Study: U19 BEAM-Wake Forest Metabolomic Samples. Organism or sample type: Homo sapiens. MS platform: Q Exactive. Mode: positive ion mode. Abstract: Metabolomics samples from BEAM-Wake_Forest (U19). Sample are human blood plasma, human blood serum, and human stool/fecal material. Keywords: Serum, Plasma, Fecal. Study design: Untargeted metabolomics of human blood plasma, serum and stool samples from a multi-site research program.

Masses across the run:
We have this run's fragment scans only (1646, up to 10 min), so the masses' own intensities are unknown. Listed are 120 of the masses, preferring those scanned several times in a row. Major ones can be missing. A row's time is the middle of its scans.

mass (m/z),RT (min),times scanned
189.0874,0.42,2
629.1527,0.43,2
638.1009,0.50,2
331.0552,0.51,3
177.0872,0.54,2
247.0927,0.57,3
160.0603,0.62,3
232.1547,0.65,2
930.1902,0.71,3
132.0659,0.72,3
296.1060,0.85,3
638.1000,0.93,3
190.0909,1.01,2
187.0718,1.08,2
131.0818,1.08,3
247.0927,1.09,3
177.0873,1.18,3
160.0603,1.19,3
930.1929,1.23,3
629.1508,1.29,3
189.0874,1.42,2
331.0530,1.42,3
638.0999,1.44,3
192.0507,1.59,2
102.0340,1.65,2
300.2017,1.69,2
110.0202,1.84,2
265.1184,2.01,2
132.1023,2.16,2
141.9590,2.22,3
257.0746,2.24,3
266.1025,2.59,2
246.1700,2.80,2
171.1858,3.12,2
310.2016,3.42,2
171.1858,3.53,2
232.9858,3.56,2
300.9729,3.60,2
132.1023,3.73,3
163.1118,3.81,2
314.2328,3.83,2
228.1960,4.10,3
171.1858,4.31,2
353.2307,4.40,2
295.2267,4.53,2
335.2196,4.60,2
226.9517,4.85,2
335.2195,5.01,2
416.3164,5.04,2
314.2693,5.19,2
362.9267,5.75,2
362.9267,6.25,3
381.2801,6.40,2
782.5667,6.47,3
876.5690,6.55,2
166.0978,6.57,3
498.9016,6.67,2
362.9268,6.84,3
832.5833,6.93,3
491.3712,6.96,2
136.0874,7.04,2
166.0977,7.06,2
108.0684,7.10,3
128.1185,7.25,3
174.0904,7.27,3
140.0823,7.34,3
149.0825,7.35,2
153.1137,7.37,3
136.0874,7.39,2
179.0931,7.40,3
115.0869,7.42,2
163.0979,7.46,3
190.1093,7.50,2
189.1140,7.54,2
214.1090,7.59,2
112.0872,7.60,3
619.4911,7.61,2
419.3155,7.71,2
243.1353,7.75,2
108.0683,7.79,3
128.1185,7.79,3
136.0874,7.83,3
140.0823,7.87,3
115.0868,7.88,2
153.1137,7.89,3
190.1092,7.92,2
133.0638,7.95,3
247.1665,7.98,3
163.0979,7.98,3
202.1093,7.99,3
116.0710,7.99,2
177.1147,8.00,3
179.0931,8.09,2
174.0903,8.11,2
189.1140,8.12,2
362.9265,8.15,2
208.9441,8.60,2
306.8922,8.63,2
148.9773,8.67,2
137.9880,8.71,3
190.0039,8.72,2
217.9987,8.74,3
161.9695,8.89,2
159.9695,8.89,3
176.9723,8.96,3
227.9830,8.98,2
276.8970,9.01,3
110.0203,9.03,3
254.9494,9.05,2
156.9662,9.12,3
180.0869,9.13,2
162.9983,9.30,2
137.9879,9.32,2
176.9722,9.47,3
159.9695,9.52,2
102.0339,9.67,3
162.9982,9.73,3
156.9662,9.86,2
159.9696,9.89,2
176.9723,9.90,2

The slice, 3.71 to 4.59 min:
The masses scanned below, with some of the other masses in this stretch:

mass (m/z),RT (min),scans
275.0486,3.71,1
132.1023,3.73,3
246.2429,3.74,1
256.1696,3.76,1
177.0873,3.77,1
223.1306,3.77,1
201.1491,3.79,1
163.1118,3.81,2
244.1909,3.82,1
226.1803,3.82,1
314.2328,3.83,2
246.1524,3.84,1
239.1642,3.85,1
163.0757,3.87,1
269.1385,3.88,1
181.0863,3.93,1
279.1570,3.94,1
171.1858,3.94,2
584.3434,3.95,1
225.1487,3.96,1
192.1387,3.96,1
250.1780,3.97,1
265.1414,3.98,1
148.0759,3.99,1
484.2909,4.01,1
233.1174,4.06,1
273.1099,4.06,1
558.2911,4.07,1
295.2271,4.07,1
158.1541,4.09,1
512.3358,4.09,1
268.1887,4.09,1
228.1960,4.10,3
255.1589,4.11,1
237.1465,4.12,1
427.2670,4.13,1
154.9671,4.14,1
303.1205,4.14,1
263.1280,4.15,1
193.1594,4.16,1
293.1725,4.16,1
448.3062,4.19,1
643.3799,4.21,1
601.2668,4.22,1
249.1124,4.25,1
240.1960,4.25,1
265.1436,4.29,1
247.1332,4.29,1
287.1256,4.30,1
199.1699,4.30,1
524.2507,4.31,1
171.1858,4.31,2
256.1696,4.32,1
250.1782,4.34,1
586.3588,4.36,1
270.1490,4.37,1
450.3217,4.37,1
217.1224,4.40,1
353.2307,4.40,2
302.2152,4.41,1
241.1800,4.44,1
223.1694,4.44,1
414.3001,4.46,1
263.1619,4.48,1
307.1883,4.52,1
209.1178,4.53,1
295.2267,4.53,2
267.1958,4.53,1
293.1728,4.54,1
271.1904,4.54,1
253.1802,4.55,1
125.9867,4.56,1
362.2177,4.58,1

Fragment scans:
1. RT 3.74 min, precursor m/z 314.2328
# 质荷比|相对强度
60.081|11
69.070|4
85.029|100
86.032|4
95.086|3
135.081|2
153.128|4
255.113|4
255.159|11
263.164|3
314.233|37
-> CAR 10:1, C17H31NO4, [M+H]+; acylcarnitine by its class-specific fragments.
Peaks:
60.081 = C3H10N+
69.070 = C5H9+
85.029 = C4H5O2+
255.159 = C14H23O4+
314.233 = precursor

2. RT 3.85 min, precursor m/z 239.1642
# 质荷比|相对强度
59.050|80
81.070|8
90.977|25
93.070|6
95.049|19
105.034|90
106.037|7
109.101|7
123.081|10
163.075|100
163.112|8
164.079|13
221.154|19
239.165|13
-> Ion formula C14H23O3+; adduct and structure open. A better scan would help confirm this.
Peaks:
59.050 = C3H7O+
81.070 = C6H9+
93.070 = C7H9+
95.049 = C6H7O+
105.034 = C7H5O+
109.101 = C8H13+
123.081 = C8H11O+
163.112 = C11H15O+
221.154 = C14H21O2+
239.165 = precursor

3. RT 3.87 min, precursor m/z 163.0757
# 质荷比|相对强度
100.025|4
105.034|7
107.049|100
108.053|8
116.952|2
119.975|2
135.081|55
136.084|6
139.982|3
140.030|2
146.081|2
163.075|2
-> Ion formula C10H11O2+; adduct and structure open.
Peaks:
105.034 = C7H5O+
107.049 = C7H7O+
135.081 = C9H11O+
163.075 = precursor

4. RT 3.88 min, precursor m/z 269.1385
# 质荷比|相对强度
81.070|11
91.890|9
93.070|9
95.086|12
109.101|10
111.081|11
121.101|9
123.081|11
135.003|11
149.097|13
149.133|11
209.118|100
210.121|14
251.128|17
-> Ion formula C14H21O5+; adduct and structure open.
Peaks:
81.070 = C6H9+
93.070 = C7H9+
95.086 = C7H11+
109.101 = C8H13+
111.081 = C7H11O+
121.101 = C9H13+
123.081 = C8H11O+
149.097 = C10H13O+
149.133 = C11H17+
209.118 = C12H17O3+
251.128 = C14H19O4+

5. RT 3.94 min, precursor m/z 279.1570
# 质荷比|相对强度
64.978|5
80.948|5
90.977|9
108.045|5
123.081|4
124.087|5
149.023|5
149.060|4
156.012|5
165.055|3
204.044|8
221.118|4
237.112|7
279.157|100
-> Ion formula probably C14H24NaO4+. Another ion of the same compound would help confirm this.

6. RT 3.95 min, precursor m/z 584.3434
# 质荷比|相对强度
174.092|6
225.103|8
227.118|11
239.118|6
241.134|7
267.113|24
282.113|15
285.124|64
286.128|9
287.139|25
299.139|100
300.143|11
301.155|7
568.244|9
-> Ion formula probably C30H50NO10+. A better scan would help confirm this.

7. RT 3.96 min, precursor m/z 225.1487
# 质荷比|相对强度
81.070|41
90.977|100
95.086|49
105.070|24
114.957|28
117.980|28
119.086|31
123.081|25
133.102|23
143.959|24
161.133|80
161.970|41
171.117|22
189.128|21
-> Ion formula C13H21O3+; adduct and structure open.
Ranked candidates for C13H20O3 [M+H]+:
0.09 3-non-8-enyloxolane-2,5-dione, C=CCCCCCCCC1CC(=O)OC1=O
0.09 1-oxacyclotetradec-11-ene-2,14-dione, O=C1CC=CCCCCCCCCC(=O)O1
0.82 other
Peaks:
81.070 = C6H9+
95.086 = C7H11+
105.070 = C8H9+
119.086 = C9H11+
123.081 = C8H11O+
133.102 = C10H13+
161.133 = C12H17+
171.117 = C13H15+
189.128 = C13H17O+

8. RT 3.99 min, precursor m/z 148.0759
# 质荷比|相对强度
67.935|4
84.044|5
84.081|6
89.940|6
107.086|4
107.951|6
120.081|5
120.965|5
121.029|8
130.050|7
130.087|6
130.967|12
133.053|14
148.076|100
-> Ion formula probably C9H10NO+.

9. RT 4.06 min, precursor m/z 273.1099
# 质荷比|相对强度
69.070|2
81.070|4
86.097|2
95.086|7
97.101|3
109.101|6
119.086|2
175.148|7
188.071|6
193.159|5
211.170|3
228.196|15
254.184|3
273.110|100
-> By mass alone: 119.086 C9H11+, 109.101 C8H13+, 97.101 C7H13+, 95.086 C7H11+, 86.097 C5H12N+, 81.070 C6H9+, 69.070 C5H9+. Often a marker: 86.097 (leucine or isoleucine immonium); isomers are possible.

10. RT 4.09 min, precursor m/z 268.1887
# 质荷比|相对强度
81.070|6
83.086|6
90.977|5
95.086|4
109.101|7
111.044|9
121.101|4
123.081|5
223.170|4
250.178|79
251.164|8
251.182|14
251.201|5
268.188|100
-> Neutral losses: H2O to 250.178. By mass alone: 83.086 C6H11+. Formula candidates: C13H27NNaO3+, score 0.24.

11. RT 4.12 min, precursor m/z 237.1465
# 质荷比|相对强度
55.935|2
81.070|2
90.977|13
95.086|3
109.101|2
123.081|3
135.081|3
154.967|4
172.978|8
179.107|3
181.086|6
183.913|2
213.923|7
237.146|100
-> By mass alone: 109.101 C8H13+, 95.086 C7H11+, 81.070 C6H9+.

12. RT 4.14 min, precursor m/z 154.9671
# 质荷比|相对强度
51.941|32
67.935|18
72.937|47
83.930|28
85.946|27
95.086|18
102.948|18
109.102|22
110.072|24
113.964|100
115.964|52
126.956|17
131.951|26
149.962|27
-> Reads as inorganic or metal-containing ion.

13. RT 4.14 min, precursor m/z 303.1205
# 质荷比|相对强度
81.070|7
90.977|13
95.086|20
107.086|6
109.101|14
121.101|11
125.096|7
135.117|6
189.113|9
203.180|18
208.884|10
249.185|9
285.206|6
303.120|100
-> Ion formula probably C15H20NaO5+.
Peaks:
81.070 = C6H9+
95.086 = C7H11+
107.086 = C8H11+
109.101 = C8H13+
121.101 = C9H13+
125.096 = C8H13O+
135.117 = C10H15+
189.113 = C9H17O4+
303.120 = precursor

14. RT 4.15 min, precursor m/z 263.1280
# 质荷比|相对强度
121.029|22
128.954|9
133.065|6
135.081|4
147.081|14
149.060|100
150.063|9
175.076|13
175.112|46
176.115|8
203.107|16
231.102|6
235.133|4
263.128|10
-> [M+H]+ of C15H18O4; best candidate, uncertain: methyl 1-(4-ethoxybenzoyl)cyclobutane-1-carboxylate, CCOc1ccc(C(=O)C2(C(=O)OC)CCC2)cc1.
Ranked candidates for C15H18O4 [M+H]+:
0.59 methyl 1-(4-ethoxybenzoyl)cyclobutane-1-carboxylate, CCOc1ccc(C(=O)C2(C(=O)OC)CCC2)cc1
0.41 other
Peaks:
121.029 = C7H5O2+
133.065 = C9H9O+
135.081 = C9H11O+
147.081 = C10H11O+
149.060 = C9H9O2+
175.076 = C11H11O2+
175.112 = C12H15O+
203.107 = C13H15O2+
231.102 = C14H15O3+
235.133 = C14H19O3+
263.128 = precursor

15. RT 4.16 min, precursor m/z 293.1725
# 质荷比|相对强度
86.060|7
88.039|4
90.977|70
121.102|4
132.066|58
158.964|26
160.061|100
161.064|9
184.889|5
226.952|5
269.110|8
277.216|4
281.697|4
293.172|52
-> Ion formula C15H26NaO4+; adduct and structure open. Another ion of the same compound would help confirm this. Some main peaks are unassigned, so the spectrum may be mixed.

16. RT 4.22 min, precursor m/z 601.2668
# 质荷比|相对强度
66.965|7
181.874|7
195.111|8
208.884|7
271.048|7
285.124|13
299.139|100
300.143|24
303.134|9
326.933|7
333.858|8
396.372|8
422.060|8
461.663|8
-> Ion C33H37N4O7+, likely [M+H]+ of C33H36N4O7; structure open. Likely class: Tetrapyrroles and derivatives.
Peaks:
285.124 = C16H17N2O3+
299.139 = C17H19N2O3+
303.134 = C16H19N2O4+

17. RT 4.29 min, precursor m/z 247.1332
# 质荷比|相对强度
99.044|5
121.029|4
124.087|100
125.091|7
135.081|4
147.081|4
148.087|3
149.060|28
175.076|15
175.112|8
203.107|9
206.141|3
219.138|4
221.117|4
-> Ion formula C15H19O3+; adduct and structure open. Another ion of the same compound would help confirm this.

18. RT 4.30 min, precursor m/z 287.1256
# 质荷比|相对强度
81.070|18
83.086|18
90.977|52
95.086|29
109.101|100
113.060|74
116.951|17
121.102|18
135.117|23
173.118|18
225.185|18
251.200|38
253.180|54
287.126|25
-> Ion formula probably C15H20NaO4+. Another ion of the same compound would help confirm this.
Peaks:
81.070 = C6H9+
83.086 = C6H11+
95.086 = C7H11+
109.101 = C8H13+
113.060 = C6H9O2+
121.102 = C9H13+
135.117 = C10H15+
173.118 = C9H17O3+
287.126 = precursor

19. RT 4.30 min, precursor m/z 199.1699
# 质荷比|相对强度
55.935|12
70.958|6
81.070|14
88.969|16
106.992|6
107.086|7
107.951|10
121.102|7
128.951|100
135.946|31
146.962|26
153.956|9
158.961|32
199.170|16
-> Ion C12H23O2+, likely [M+H]+ of C12H22O2; structure open. Some main peaks are unassigned, so the spectrum may be mixed.

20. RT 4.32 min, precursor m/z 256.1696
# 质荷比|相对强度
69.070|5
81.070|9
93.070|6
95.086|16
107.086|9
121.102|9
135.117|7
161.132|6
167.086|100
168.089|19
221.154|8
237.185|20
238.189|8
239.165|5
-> Ion formula C17H22NO+; adduct and structure open. A better scan would help confirm this.
Peaks:
69.070 = C5H9+
81.070 = C6H9+
93.070 = C7H9+
95.086 = C7H11+
107.086 = C8H11+
121.102 = C9H13+
135.117 = C10H15+
161.132 = C12H17+
167.086 = C13H11+

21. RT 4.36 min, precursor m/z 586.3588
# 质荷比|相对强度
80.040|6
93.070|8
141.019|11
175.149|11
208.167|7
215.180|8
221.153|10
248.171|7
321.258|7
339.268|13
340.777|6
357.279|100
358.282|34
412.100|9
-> [M+NH4]+ of C30H48O10; a weak lead is chenodeoxycholoyl-24-O-(beta-glucuronate), CC(CCC(=O)OC1OC(C(=O)O)C(O)C(O)C1O)C1CCC2C3C(O)CC4CC(O)CCC4(C)C3CCC12C or something close to it. Likely class: Steroids and steroid derivatives.
Ranked candidates for C30H48O10 [M+NH4]+:
0.23 chenodeoxycholoyl-24-O-(beta-glucuronate), CC(CCC(=O)OC1OC(C(=O)O)C(O)C(O)C1O)C1CCC2C3C(O)CC4CC(O)CCC4(C)C3CCC12C
0.09 hyodeoxycholate 6-O-(beta-glucuronate), CC(CCC(=O)O)C1CCC2C3CC(OC4OC(C(=O)O)C(O)C(O)C4O)C4CC(O)CCC4(C)C3CCC12C
0.07 CC(CCC(=O)O)C1CCC2C3C(O)CC4CC(OC5OC(C(=O)O)C(O)C(O)C5O)CCC4(C)C3CCC12C
0.05 deoxycholic acid 3-glucuronide, CC(CCC(=O)O)C1CCC2C3CCC4CC(OC5OC(C(=O)O)C(O)C(O)C5O)CCC4(C)C3CC(O)C12C
0.04 deoxycholoyl-24-O-(beta-glucuronate), CC(CCC(=O)OC1OC(C(=O)O)C(O)C(O)C1O)C1CCC2C3CCC4CC(O)CCC4(C)C3CC(O)C12C
0.52 other
Peaks:
93.070 = C7H9+
141.019 = C6H5O4+
175.149 = C13H19+
215.180 = C16H23+
221.153 = C14H21O2+
321.258 = C24H33+
357.279 = C24H37O2+

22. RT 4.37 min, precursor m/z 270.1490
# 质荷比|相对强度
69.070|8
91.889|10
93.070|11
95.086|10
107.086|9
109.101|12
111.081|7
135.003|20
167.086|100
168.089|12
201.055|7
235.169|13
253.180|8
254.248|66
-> Ion C17H20NO2+, likely [M+NH4]+ of C17H16O2; structure open.
Peaks:
69.070 = C5H9+
93.070 = C7H9+
95.086 = C7H11+
107.086 = C8H11+
109.101 = C8H13+
111.081 = C7H11O+
167.086 = C13H11+

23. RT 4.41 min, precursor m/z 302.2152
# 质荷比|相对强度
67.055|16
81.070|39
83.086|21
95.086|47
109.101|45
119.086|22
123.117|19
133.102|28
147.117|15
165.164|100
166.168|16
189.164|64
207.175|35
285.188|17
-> Ion formula probably C16H32NO2S+.
Peaks:
67.055 = C5H7+
81.070 = C6H9+
83.086 = C6H11+
95.086 = C7H11+
109.101 = C8H13+
119.086 = C9H11+
123.117 = C9H15+
133.102 = C10H13+
147.117 = C11H15+
165.164 = C12H21+
189.164 = C14H21+
207.175 = C14H23O+
285.188 = C16H29O2S+

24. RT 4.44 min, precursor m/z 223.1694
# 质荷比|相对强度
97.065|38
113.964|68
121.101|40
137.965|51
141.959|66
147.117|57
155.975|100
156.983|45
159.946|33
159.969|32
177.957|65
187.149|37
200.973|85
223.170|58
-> Ion formula probably C14H23O2+. Some main peaks are unassigned, so the spectrum may be mixed.

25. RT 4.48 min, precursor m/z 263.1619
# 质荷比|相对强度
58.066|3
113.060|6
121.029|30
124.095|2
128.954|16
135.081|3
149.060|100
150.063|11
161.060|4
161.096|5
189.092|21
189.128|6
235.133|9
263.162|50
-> Ion formula C14H24NaO3+; adduct and structure open. Another ion of the same compound would help confirm this. Some main peaks are unassigned, so the spectrum may be mixed.

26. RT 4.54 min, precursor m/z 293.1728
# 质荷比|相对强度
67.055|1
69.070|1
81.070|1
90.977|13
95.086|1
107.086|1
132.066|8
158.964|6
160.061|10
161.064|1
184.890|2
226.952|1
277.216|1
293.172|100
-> Ion formula probably C15H26NaO4+. Another ion of the same compound would help confirm this.

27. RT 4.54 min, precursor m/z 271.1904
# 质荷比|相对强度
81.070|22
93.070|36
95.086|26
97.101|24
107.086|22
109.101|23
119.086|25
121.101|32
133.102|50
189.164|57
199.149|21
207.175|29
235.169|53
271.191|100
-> Ion C15H27O4+, likely [M+H]+ of C15H26O4; structure open. Likely class: Fatty Acyls.
Peaks:
81.070 = C6H9+
93.070 = C7H9+
95.086 = C7H11+
97.101 = C7H13+
107.086 = C8H11+
109.101 = C8H13+
119.086 = C9H11+
121.101 = C9H13+
133.102 = C10H13+
189.164 = C14H21+
199.149 = C15H19+
207.175 = C14H23O+
235.169 = C15H23O2+
271.191 = precursor

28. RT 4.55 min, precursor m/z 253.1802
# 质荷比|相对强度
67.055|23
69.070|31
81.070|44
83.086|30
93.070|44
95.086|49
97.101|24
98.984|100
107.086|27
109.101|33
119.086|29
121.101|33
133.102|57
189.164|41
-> Appears at about the same time as scan 27, and the two masses fit one molecule, C15H26O4, as [M+H]+ there and [M+H-H2O]+ here. That would make the ion C15H25O3+.
Peaks:
67.055 = C5H7+
69.070 = C5H9+
81.070 = C6H9+
83.086 = C6H11+
93.070 = C7H9+
95.086 = C7H11+
97.101 = C7H13+
107.086 = C8H11+
109.101 = C8H13+
119.086 = C9H11+
121.101 = C9H13+
133.102 = C10H13+
189.164 = C14H21+

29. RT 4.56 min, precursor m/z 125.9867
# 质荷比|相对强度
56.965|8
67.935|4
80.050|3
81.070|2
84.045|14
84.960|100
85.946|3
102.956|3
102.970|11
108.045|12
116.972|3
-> Probably not a sample metabolite as such: calcium adduct ion, CaC3H4NO2+.

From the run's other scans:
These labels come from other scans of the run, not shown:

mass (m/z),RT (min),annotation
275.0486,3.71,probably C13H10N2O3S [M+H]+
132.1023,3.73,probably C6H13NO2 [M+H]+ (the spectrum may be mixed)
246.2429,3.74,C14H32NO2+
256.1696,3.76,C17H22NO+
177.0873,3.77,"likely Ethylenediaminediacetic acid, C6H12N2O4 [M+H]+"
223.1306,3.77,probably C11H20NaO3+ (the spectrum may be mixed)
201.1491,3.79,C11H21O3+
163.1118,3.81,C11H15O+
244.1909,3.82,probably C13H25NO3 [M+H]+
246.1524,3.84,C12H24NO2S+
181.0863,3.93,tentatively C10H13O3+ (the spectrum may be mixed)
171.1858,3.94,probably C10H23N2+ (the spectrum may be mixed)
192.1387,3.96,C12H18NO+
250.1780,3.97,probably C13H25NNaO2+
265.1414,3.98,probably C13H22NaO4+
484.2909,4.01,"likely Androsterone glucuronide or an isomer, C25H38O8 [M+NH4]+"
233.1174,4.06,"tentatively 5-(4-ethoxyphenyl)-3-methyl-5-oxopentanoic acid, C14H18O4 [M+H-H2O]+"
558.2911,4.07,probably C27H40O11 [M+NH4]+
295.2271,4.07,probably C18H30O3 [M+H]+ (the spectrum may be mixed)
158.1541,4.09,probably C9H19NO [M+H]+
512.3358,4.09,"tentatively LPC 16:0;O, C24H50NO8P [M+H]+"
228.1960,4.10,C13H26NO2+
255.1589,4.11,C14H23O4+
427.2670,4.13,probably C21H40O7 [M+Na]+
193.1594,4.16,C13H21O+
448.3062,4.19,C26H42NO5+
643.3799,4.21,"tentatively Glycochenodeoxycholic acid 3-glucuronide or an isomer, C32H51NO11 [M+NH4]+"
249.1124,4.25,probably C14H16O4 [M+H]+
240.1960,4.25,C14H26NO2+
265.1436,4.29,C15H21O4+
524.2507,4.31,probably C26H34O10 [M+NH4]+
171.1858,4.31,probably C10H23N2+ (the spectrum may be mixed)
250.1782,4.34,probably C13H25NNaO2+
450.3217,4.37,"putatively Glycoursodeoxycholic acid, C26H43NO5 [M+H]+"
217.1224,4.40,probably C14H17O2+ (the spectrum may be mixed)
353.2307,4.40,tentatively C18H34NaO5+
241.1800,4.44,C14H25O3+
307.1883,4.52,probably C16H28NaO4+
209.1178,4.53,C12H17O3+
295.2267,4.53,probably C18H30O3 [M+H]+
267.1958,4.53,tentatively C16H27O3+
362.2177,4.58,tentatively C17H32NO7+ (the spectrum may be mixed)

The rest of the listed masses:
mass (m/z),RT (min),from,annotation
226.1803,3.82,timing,probably [M+H-H2O]+ of the molecule that gives 244.1909 (C13H25NO3)
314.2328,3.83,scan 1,"CAR 10:1, C17H31NO4 [M+H]+"
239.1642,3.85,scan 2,probably C14H23O3+
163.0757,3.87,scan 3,C10H11O2+
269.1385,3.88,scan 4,C14H21O5+
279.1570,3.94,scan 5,tentatively C14H24NaO4+
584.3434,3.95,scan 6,tentatively C30H50NO10+
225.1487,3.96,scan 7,C13H21O3+
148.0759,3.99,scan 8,tentatively C9H10NO+
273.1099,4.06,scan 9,not assigned
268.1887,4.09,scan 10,not assigned
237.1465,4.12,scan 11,not assigned
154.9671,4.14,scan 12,probably an inorganic or metal-containing ion
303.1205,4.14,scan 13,tentatively C15H20NaO5+
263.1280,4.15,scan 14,"tentatively methyl 1-(4-ethoxybenzoyl)cyclobutane-1-carboxylate, C15H18O4 [M+H]+"
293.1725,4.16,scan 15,probably C15H26NaO4+ (the spectrum may be mixed)
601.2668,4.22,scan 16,probably C33H36N4O7 [M+H]+
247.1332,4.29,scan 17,probably C15H19O3+
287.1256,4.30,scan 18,tentatively C15H20NaO4+
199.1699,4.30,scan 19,probably C12H22O2 [M+H]+ (the spectrum may be mixed)
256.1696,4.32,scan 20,probably C17H22NO+
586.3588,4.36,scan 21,"tentatively chenodeoxycholoyl-24-O-(beta-glucuronate) or an isomer, C30H48O10 [M+NH4]+"
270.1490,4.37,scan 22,probably C17H16O2 [M+NH4]+
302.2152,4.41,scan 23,tentatively C16H32NO2S+
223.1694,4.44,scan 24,tentatively C14H23O2+ (the spectrum may be mixed)
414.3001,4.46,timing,probably [M+H-2H2O]+ of the molecule that gives 450.3217 (putatively Glycoursodeoxycholic acid)
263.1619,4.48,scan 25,probably C14H24NaO3+ (the spectrum may be mixed)
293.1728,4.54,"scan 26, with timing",probably [M+Na]+ of the molecule that gives 271.1904 (C15H26O4)
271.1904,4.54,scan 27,probably C15H26O4 [M+H]+
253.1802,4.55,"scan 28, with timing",probably [M+H-H2O]+ of the molecule that gives 271.1904 (C15H26O4)
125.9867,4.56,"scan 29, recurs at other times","probably a calcium adduct ion (perhaps background, or a peak's tail)"

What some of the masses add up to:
- At 3.82 min, 2 masses probably come from one molecule, C13H25NO3: 244.1909 [M+H]+ and 226.1803 [M+H-H2O]+.
- At 4.37 min, 2 masses probably come from one molecule, putatively Glycoursodeoxycholic acid (C26H43NO5): 450.3217 [M+H]+ and 414.3001 [M+H-2H2O]+.
- At 4.54 min, 3 masses probably come from one molecule, C15H26O4: 271.1904 [M+H]+, 293.1728 [M+Na]+ and 253.1802 [M+H-H2O]+.